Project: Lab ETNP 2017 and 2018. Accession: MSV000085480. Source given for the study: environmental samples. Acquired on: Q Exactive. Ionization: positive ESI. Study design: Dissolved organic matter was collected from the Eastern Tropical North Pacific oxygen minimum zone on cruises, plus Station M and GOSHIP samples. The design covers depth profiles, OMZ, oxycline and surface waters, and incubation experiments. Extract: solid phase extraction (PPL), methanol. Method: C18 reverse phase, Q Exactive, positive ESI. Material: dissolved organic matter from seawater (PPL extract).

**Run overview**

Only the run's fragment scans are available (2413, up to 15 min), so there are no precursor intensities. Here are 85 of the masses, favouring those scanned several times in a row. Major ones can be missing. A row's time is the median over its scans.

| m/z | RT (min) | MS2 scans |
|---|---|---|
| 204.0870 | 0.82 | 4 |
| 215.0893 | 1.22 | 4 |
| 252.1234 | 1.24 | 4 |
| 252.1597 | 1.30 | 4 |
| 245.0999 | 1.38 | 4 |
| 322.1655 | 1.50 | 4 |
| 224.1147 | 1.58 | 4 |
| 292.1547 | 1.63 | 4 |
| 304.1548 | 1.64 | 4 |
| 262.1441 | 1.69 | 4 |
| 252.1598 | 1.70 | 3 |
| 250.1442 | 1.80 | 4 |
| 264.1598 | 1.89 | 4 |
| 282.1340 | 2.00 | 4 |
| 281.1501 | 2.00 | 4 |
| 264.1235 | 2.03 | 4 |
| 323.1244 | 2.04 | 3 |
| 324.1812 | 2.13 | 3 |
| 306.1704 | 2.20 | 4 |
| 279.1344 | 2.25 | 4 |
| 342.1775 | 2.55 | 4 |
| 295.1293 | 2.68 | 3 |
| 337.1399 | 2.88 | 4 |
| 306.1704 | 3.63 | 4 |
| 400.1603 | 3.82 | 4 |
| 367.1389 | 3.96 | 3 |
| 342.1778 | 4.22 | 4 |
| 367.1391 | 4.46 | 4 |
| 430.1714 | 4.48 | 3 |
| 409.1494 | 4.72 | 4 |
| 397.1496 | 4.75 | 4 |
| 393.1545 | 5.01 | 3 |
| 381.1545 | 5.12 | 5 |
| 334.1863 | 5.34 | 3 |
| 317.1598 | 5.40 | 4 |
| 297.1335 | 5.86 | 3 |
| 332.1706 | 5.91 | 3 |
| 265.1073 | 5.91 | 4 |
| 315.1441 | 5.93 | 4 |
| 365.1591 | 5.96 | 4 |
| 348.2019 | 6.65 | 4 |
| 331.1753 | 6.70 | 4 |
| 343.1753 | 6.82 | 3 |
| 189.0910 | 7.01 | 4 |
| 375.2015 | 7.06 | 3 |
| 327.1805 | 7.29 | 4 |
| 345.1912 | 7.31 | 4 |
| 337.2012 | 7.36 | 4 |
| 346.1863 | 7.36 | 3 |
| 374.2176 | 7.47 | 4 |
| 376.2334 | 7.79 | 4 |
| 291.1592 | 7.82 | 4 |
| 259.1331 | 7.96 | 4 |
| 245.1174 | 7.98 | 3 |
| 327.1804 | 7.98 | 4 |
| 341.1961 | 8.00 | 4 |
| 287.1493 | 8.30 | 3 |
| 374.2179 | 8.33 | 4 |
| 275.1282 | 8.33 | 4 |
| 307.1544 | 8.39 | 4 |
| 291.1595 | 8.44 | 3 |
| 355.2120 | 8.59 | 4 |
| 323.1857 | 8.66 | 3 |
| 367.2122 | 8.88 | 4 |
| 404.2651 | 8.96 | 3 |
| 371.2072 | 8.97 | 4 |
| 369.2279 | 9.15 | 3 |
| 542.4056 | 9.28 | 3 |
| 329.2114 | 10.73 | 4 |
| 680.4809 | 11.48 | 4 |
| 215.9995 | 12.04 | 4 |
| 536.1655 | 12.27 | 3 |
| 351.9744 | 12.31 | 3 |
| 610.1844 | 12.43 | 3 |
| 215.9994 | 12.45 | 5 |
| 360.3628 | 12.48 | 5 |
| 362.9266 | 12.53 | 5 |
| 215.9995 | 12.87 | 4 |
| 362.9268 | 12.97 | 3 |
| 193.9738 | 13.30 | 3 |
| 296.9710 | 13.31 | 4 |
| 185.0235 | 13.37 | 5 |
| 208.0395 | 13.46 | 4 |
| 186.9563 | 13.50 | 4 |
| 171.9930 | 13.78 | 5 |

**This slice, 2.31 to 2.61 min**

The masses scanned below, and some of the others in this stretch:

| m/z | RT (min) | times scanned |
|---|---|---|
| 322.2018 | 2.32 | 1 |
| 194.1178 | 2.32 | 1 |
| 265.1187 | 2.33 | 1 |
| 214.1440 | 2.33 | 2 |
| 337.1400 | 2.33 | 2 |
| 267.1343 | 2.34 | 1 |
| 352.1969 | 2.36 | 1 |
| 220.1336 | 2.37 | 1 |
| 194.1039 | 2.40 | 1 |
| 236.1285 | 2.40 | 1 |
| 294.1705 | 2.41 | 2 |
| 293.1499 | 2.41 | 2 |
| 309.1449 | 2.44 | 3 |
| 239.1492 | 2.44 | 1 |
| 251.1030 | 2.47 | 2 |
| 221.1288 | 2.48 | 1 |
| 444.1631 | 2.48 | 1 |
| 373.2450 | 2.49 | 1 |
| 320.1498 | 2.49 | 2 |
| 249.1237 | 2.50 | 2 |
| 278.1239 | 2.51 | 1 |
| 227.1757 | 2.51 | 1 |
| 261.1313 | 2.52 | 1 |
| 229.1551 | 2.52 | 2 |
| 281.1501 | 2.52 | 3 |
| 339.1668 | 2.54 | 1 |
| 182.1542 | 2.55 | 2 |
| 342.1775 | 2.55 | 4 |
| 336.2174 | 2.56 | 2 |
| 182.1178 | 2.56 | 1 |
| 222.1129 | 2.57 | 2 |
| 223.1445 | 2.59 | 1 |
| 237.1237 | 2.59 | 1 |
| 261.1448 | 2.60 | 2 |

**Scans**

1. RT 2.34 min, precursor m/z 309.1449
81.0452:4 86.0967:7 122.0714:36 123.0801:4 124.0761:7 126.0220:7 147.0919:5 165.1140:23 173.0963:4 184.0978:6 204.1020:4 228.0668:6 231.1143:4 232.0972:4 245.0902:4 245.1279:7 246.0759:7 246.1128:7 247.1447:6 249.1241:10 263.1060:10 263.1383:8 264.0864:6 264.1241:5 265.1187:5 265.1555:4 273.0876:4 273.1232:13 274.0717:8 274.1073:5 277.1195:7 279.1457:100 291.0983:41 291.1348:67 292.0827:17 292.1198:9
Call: Losses from the precursor: H2O to 291.1348, 2 H2O to 273.1232. Low-mass fragments fit 165.1140 C8H13N4+, 124.0761 C7H10NO+, 122.0714 C6H8N3+, 86.0967 C5H12N+.

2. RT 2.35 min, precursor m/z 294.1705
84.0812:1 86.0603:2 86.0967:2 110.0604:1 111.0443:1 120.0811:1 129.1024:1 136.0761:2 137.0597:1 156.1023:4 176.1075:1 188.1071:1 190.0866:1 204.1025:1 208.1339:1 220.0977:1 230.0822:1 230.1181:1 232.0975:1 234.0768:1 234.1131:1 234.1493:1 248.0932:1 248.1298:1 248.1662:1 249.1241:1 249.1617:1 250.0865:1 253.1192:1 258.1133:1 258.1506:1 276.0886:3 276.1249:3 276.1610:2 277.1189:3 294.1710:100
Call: Ion formula C16H24NO4+; adduct and structure open. (p = 0.99).
Assigned peaks:
84.0812: C5H10N+
86.0603: C4H8NO+
86.0967: C5H12N+
110.0604: C6H8NO+
111.0443: C6H7O2+
120.0811: C8H10N+
136.0761: C8H10NO+
137.0597: C8H9O2+
156.1023: C8H14NO2+
176.1075: C11H14NO+
188.1071: C12H14NO+
190.0866: C11H12NO2+
204.1025: C12H14NO2+ (loss of C4H10O2)
208.1339: C12H18NO2+ (loss of C4H6O2)
220.0977: C12H14NO3+ (loss of C4H10O)
230.1181: C14H16NO2+
232.0975: C13H14NO3+
234.1131: C13H16NO3+ (loss of C3H8O)
234.1493: C14H20NO2+ (loss of C2H4O2)
294.1710: C16H24NO4+ (precursor)

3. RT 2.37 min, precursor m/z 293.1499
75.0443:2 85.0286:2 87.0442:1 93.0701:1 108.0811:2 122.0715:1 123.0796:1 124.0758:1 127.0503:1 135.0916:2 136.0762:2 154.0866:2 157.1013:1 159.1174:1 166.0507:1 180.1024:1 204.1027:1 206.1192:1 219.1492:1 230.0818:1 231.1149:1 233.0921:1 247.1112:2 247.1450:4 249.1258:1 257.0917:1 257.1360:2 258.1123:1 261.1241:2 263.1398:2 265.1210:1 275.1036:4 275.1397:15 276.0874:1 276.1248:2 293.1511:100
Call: Likely formula C15H20N2O4 ([M+H]+, ion C15H21N2O4+). This scan alone may not settle the call. (p = 0.78).
Structure candidates for C15H20N2O4 [M+H]+, most likely first:
Epiderstatin, CC1CC(C)C(O)=NC1=CC(=O)CC1CC(=O)N=C(O)C1, p=0.33
CC1(C)CC(=O)C(C(=N)CC2CC(=O)NC(=O)C2)=C(O)C1, p=0.10
Bripiodionen, CC(C)C1OC(=C2C(=O)C(CC(N)=O)N=C2O)C=CC1C, p=0.08
CC1=C(N2CC(O)C3(CC4CCC(C3)N4)C2=O)COC1=O, p=0.05
something else, p=0.44
Assigned peaks:
75.0443: C3H7O2+
85.0286: C4H5O2+
87.0442: C4H7O2+
93.0701: C7H9+
108.0811: C7H10N+
123.0796: C8H11O+
124.0758: C7H10NO+
127.0503: C5H7N2O2+
135.0916: C8H11N2+
136.0762: C8H10NO+
154.0866: C8H12NO2+
157.1013: C12H13+
159.1174: C12H15+
166.0507: C8H8NO3+
180.1024: C10H14NO2+
204.1027: C12H14NO2+ (loss of C3H7NO2)
219.1492: C13H19N2O+ (loss of C2H2O3)
230.0818: C13H12NO3+
233.0921: C12H13N2O3+ (loss of C3H8O)
247.1450: C14H19N2O2+ (loss of CH2O2)
258.1123: C15H16NO3+ (loss of H2O + NH3)
261.1241: C14H17N2O3+ (loss of CH4O)
263.1398: C14H19N2O3+ (loss of CH2O)
275.1397: C15H19N2O3+ (loss of H2O)
293.1511: C15H21N2O4+ (precursor)

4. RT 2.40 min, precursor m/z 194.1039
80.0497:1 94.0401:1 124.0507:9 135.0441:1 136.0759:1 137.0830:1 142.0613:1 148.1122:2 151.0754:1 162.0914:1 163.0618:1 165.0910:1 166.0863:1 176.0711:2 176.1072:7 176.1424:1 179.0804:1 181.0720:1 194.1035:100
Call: Tentative composition C8H12N5O+.

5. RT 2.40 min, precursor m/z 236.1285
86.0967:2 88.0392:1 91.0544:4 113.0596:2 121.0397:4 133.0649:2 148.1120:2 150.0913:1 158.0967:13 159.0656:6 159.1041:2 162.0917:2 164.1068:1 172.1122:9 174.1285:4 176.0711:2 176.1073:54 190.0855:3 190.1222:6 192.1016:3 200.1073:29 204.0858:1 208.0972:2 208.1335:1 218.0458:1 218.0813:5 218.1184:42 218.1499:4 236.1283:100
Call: Likely formula C13H17NO3 ([M+H]+, ion C13H18NO3+). (p = 0.95).
Assigned peaks:
91.0544: C7H7+
158.0967: C11H12N+ (loss of C2H6O3)
172.1122: C12H14N+ (loss of CH2O2 + H2O)
174.1285: C12H16N+ (loss of CH2O3)
176.1073: C11H14NO+ (loss of C2H4O2)
190.0855: C11H12NO2+ (loss of C2H6O)
190.1222: C12H16NO+ (loss of CH2O2)
192.1016: C11H14NO2+ (loss of C2H4O)
200.1073: C13H14NO+ (loss of 2 H2O)
218.1184: C13H16NO2+ (loss of H2O)
236.1283: C13H18NO3+ (precursor)

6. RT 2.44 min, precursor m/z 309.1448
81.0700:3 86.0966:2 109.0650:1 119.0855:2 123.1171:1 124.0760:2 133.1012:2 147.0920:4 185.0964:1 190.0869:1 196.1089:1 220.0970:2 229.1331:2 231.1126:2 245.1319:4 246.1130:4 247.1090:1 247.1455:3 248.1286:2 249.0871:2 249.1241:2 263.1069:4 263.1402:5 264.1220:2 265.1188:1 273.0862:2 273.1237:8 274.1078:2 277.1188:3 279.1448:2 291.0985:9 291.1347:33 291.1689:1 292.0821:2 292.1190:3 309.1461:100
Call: Ion formula C15H21N2O5+; adduct and structure open. (p = 0.99).
Assigned peaks:
81.0700: C6H9+
86.0966: C5H12N+
109.0650: C7H9O+
119.0855: C9H11+
123.1171: C9H15+
124.0760: C7H10NO+
133.1012: C10H13+
147.0920: C9H11N2+
190.0869: C11H12NO2+
220.0970: C12H14NO3+ (loss of C3H7NO2)
229.1331: C14H17N2O+ (loss of CH4O4)
231.1126: C13H15N2O2+ (loss of C2H6O3)
246.1130: C14H16NO3+ (loss of CH5NO2)
248.1286: C14H18NO3+ (loss of CH3NO2)
249.0871: C12H13N2O4+ (loss of C3H8O)
249.1241: C13H17N2O3+ (loss of C2H4O2)
263.1402: C14H19N2O3+ (loss of CH2O2)
265.1188: C13H17N2O4+ (loss of C2H4O)
273.1237: C15H17N2O3+ (loss of 2 H2O)
274.1078: C15H16NO4+ (loss of H2O + NH3)
277.1188: C14H17N2O4+ (loss of CH4O)
291.1347: C15H19N2O4+ (loss of H2O)
292.1190: C15H18NO5+ (loss of NH3)
309.1461: C15H21N2O5+ (precursor)

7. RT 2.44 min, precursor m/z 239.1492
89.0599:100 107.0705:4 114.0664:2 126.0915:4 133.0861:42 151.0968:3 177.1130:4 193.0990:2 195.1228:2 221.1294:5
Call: Likely pentaethylene glycol, OCCOCCOCCOCCOCCO (C10H22O6, [M+H]+). (p = 0.84). Likely class: Organooxygen compounds.
Structure candidates for C10H22O6 [M+H]+, most likely first:
pentaethylene glycol, OCCOCCOCCOCCOCCO, p=0.84
something else, p=0.16
Assigned peaks:
89.0599: C4H9O2+ from *CCOCCO
133.0861: C6H13O3+ from *CCOCCOCCO
177.1130: C8H17O4+ from *CCOCCOCCOCCO

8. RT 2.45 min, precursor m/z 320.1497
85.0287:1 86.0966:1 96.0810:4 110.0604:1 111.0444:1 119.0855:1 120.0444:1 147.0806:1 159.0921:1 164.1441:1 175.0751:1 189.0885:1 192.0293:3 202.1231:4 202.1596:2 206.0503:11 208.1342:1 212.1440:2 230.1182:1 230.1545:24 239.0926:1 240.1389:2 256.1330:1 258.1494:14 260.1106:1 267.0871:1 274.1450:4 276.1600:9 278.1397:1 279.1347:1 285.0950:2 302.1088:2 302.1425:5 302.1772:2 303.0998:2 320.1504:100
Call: Tentative composition C17H22NO5+. (p = 0.80).
Assigned peaks:
85.0287: C4H5O2+
86.0966: C5H12N+
96.0810: C6H10N+
110.0604: C6H8NO+
111.0444: C6H7O2+
119.0855: C9H11+
120.0444: C7H6NO+
147.0806: C10H11O+
164.1441: C11H18N+
175.0751: C11H11O2+
192.0293: C9H6NO4+
202.1231: C13H16NO+
202.1596: C14H20N+
208.1342: C12H18NO2+
212.1440: C15H18N+
230.1182: C14H16NO2+ (loss of C3H6O3)
230.1545: C15H20NO+ (loss of C2H2O4)
239.0926: C12H15O5+ (loss of C5H7N)
240.1389: C16H18NO+ (loss of CH4O4)
256.1330: C16H18NO2+ (loss of CH2O2 + H2O)
258.1494: C16H20NO2+ (loss of CH2O3)
274.1450: C16H20NO3+ (loss of CH2O2)
276.1600: C16H22NO3+ (loss of CO2)
278.1397: C15H20NO4+ (loss of C2H2O)
320.1504: C17H22NO5+ (precursor)

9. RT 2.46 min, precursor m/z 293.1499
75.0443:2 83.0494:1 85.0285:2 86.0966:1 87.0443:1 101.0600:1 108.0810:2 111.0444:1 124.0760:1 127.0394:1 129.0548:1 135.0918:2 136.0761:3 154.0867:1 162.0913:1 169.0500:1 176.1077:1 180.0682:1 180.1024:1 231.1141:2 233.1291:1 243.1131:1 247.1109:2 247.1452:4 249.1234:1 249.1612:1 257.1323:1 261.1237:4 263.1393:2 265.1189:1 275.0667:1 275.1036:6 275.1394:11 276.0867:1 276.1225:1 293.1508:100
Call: Ion formula C15H21N2O4+; adduct and structure open. (p = 0.97).
Assigned peaks:
75.0443: C3H7O2+
83.0494: C5H7O+
85.0285: C4H5O2+
86.0966: C5H12N+
87.0443: C4H7O2+
101.0600: C5H9O2+
108.0810: C7H10N+
111.0444: C6H7O2+
124.0760: C7H10NO+
127.0394: C6H7O3+
129.0548: C6H9O3+
135.0918: C8H11N2+
136.0761: C8H10NO+
154.0867: C8H12NO2+
162.0913: C10H12NO+
169.0500: C8H9O4+
176.1077: C11H14NO+
180.1024: C10H14NO2+
231.1141: C13H15N2O2+ (loss of C2H6O2)
233.1291: C13H17N2O2+ (loss of C2H4O2)
243.1131: C14H15N2O2+
247.1452: C14H19N2O2+ (loss of CH2O2)
249.1234: C13H17N2O3+ (loss of C2H4O)
261.1237: C14H17N2O3+ (loss of CH4O)
263.1393: C14H19N2O3+ (loss of CH2O)
265.1189: C13H17N2O4+ (loss of C2H4)
275.1394: C15H19N2O3+ (loss of H2O)
276.1225: C15H18NO4+ (loss of NH3)
293.1508: C15H21N2O4+ (precursor)

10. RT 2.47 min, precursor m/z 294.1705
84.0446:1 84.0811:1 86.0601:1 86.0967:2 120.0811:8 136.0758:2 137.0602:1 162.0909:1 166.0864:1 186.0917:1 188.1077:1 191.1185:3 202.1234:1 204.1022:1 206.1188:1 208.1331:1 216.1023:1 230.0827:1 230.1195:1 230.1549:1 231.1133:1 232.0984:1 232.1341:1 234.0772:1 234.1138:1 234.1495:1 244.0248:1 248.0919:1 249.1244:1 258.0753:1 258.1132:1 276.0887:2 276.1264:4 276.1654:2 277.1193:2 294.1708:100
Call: Tentative composition C16H24NO4+.

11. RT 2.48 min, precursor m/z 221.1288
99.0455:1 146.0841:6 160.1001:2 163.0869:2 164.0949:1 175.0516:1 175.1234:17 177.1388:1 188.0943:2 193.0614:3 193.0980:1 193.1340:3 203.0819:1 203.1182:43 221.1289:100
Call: Likely formula C12H16N2O2 ([M+H]+, ion C12H17N2O2+). (p = 0.76).
Assigned peaks:
146.0841: C9H10N2+•
175.1234: C11H15N2+ (loss of CH2O2)
193.1340: C11H17N2O+ (loss of CO)
203.1182: C12H15N2O+ (loss of H2O)
221.1289: C12H17N2O2+ (precursor)

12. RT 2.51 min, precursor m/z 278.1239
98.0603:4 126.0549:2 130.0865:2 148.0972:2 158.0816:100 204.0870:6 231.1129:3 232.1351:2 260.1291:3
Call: Likely formula C11H19NO7 ([M+H]+, ion C11H20NO7+). (p = 0.97). Likely class: Carboxylic acids and derivatives.
Assigned peaks:
98.0603: C5H8NO+
158.0816: C7H12NO3+
204.0870: C8H14NO5+ (loss of C3H6O2)

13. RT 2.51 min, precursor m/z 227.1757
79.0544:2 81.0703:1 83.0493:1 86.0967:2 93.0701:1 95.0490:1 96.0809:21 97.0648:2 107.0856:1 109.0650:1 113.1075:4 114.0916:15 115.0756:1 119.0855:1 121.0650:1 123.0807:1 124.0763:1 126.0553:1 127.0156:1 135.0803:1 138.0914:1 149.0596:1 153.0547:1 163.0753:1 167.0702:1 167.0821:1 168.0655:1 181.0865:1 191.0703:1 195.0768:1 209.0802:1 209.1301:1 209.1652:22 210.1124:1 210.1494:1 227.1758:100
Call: Ion formula C12H23N2O2+; adduct and structure open. (p = 1.00).
Assigned peaks:
79.0544: C6H7+
83.0493: C5H7O+
86.0967: C5H12N+
93.0701: C7H9+
96.0809: C6H10N+
97.0648: C6H9O+
107.0856: C8H11+
109.0650: C7H9O+
113.1075: C6H13N2+
114.0916: C6H12NO+
115.0756: C6H11O2+
124.0763: C7H10NO+
126.0553: C6H8NO2+
209.1652: C12H21N2O+ (loss of H2O)
227.1758: C12H23N2O2+ (precursor)

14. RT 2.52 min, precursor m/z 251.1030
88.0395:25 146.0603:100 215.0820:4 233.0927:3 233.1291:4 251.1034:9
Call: Likely formula C12H14N2O4 ([M+H]+, ion C12H15N2O4+). (p = 0.80).
Structure candidates for C12H14N2O4 [M+H]+, most likely first:
COC(=O)C(N)CC1(O)C(=O)Nc2ccccc21 (in silico), p=0.10
something else, p=0.90
Assigned peaks:
88.0395: C3H6NO2+
146.0603: C9H8NO+
215.0820: C12H11N2O2+ (loss of 2 H2O)
251.1034: C12H15N2O4+ (precursor)

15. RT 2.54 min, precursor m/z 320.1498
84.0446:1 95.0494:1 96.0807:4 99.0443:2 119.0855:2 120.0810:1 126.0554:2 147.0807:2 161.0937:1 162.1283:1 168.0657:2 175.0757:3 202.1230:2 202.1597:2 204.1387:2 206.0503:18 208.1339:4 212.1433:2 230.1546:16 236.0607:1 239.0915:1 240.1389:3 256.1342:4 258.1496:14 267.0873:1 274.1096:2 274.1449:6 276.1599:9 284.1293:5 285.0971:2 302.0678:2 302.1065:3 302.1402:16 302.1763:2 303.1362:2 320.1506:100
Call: Likely formula C17H21NO5 ([M+H]+, ion C17H22NO5+). (p = 0.84).
Assigned peaks:
84.0446: C4H6NO+
95.0494: C6H7O+
96.0807: C6H10N+
99.0443: C5H7O2+
119.0855: C9H11+
120.0810: C8H10N+
126.0554: C6H8NO2+
147.0807: C10H11O+
162.1283: C11H16N+
168.0657: C8H10NO3+
175.0757: C11H11O2+
202.1230: C13H16NO+
202.1597: C14H20N+
204.1387: C13H18NO+
208.1339: C12H18NO2+
212.1433: C15H18N+
230.1546: C15H20NO+ (loss of C2H2O4)
239.0915: C12H15O5+ (loss of C5H7N)
240.1389: C16H18NO+ (loss of CH4O4)
256.1342: C16H18NO2+ (loss of CH2O2 + H2O)
258.1496: C16H20NO2+ (loss of CH2O3)
274.1449: C16H20NO3+ (loss of CH2O2)
276.1599: C16H22NO3+ (loss of CO2)
284.1293: C17H18NO3+ (loss of 2 H2O)
320.1506: C17H22NO5+ (precursor)

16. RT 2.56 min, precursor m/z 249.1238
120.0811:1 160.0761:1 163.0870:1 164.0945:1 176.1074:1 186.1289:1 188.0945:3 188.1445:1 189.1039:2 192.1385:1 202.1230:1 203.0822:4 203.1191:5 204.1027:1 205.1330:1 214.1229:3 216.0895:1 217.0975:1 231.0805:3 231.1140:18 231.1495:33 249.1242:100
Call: Ion formula C13H17N2O3+; adduct and structure open.

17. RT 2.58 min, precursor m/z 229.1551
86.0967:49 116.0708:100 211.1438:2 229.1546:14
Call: [M+H]+ of C11H20N2O3; probably H-Ile-Pro-OH, CCC(C)C(N)C(=O)N1CCCC1C(=O)O or a near isomer. (p = 0.72). Likely class: Carboxylic acids and derivatives.
Structure candidates for C11H20N2O3 [M+H]+, most likely first:
H-Ile-Pro-OH, CCC(C)C(N)C(=O)N1CCCC1C(=O)O, p=0.42
Leucylproline, CC(C)CC(N)C(=O)N1CCCC1C(=O)O, p=0.16
something else, p=0.42
Assigned peaks:
86.0967: C5H12N+
116.0708: C5H10NO2+
229.1546: C11H21N2O3+ (precursor)

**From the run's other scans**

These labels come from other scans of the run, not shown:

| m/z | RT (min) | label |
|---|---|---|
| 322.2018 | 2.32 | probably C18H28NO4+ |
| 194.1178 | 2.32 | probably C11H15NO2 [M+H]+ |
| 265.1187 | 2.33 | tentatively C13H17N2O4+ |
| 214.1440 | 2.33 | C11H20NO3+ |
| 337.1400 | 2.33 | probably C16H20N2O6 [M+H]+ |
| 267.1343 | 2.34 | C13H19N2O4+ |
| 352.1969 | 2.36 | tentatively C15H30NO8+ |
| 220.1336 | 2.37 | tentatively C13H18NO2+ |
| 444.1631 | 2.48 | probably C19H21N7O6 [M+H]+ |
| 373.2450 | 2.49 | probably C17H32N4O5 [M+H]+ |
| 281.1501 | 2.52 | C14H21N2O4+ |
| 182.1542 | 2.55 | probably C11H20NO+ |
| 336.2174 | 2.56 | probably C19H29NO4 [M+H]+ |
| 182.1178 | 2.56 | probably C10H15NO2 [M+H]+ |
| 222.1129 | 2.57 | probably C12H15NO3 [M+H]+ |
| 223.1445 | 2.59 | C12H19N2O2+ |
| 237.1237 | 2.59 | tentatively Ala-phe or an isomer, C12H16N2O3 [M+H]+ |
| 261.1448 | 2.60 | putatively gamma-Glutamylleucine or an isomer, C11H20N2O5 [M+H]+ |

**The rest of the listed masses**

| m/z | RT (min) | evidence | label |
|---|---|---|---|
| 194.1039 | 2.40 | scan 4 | tentatively C8H12N5O+ |
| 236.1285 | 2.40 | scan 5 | probably C13H17NO3 [M+H]+ |
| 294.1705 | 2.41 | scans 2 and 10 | C16H24NO4+ |
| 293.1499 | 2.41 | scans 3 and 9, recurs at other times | probably C15H20N2O4 [M+H]+ (perhaps background, or a peak's tail) |
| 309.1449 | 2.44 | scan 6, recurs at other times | C15H21N2O5+ (perhaps background, or a peak's tail) |
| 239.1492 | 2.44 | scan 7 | likely pentaethylene glycol, C10H22O6 [M+H]+, usually a lab contaminant |
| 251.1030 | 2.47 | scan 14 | probably C12H14N2O4 [M+H]+ |
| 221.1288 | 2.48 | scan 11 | probably C12H16N2O2 [M+H]+ |
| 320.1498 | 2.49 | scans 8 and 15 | probably C17H21NO5 [M+H]+ |
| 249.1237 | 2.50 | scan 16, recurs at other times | probably C13H17N2O3+ (perhaps background, or a peak's tail) |
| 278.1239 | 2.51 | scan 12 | probably C11H19NO7 [M+H]+ |
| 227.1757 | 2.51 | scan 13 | C12H23N2O2+ |
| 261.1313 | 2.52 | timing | probably [M+Na]+ of the molecule that gives 239.1492 (likely pentaethylene glycol), usually a lab contaminant |
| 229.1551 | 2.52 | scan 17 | likely H-Ile-Pro-OH or an isomer, C11H20N2O3 [M+H]+ |
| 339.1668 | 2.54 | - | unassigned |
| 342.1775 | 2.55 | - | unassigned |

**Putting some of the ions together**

- At 2.44 min, 2 masses probably come from one molecule, likely pentaethylene glycol (C10H22O6), usually a lab contaminant: 239.1492 [M+H]+ and 261.1313 [M+Na]+.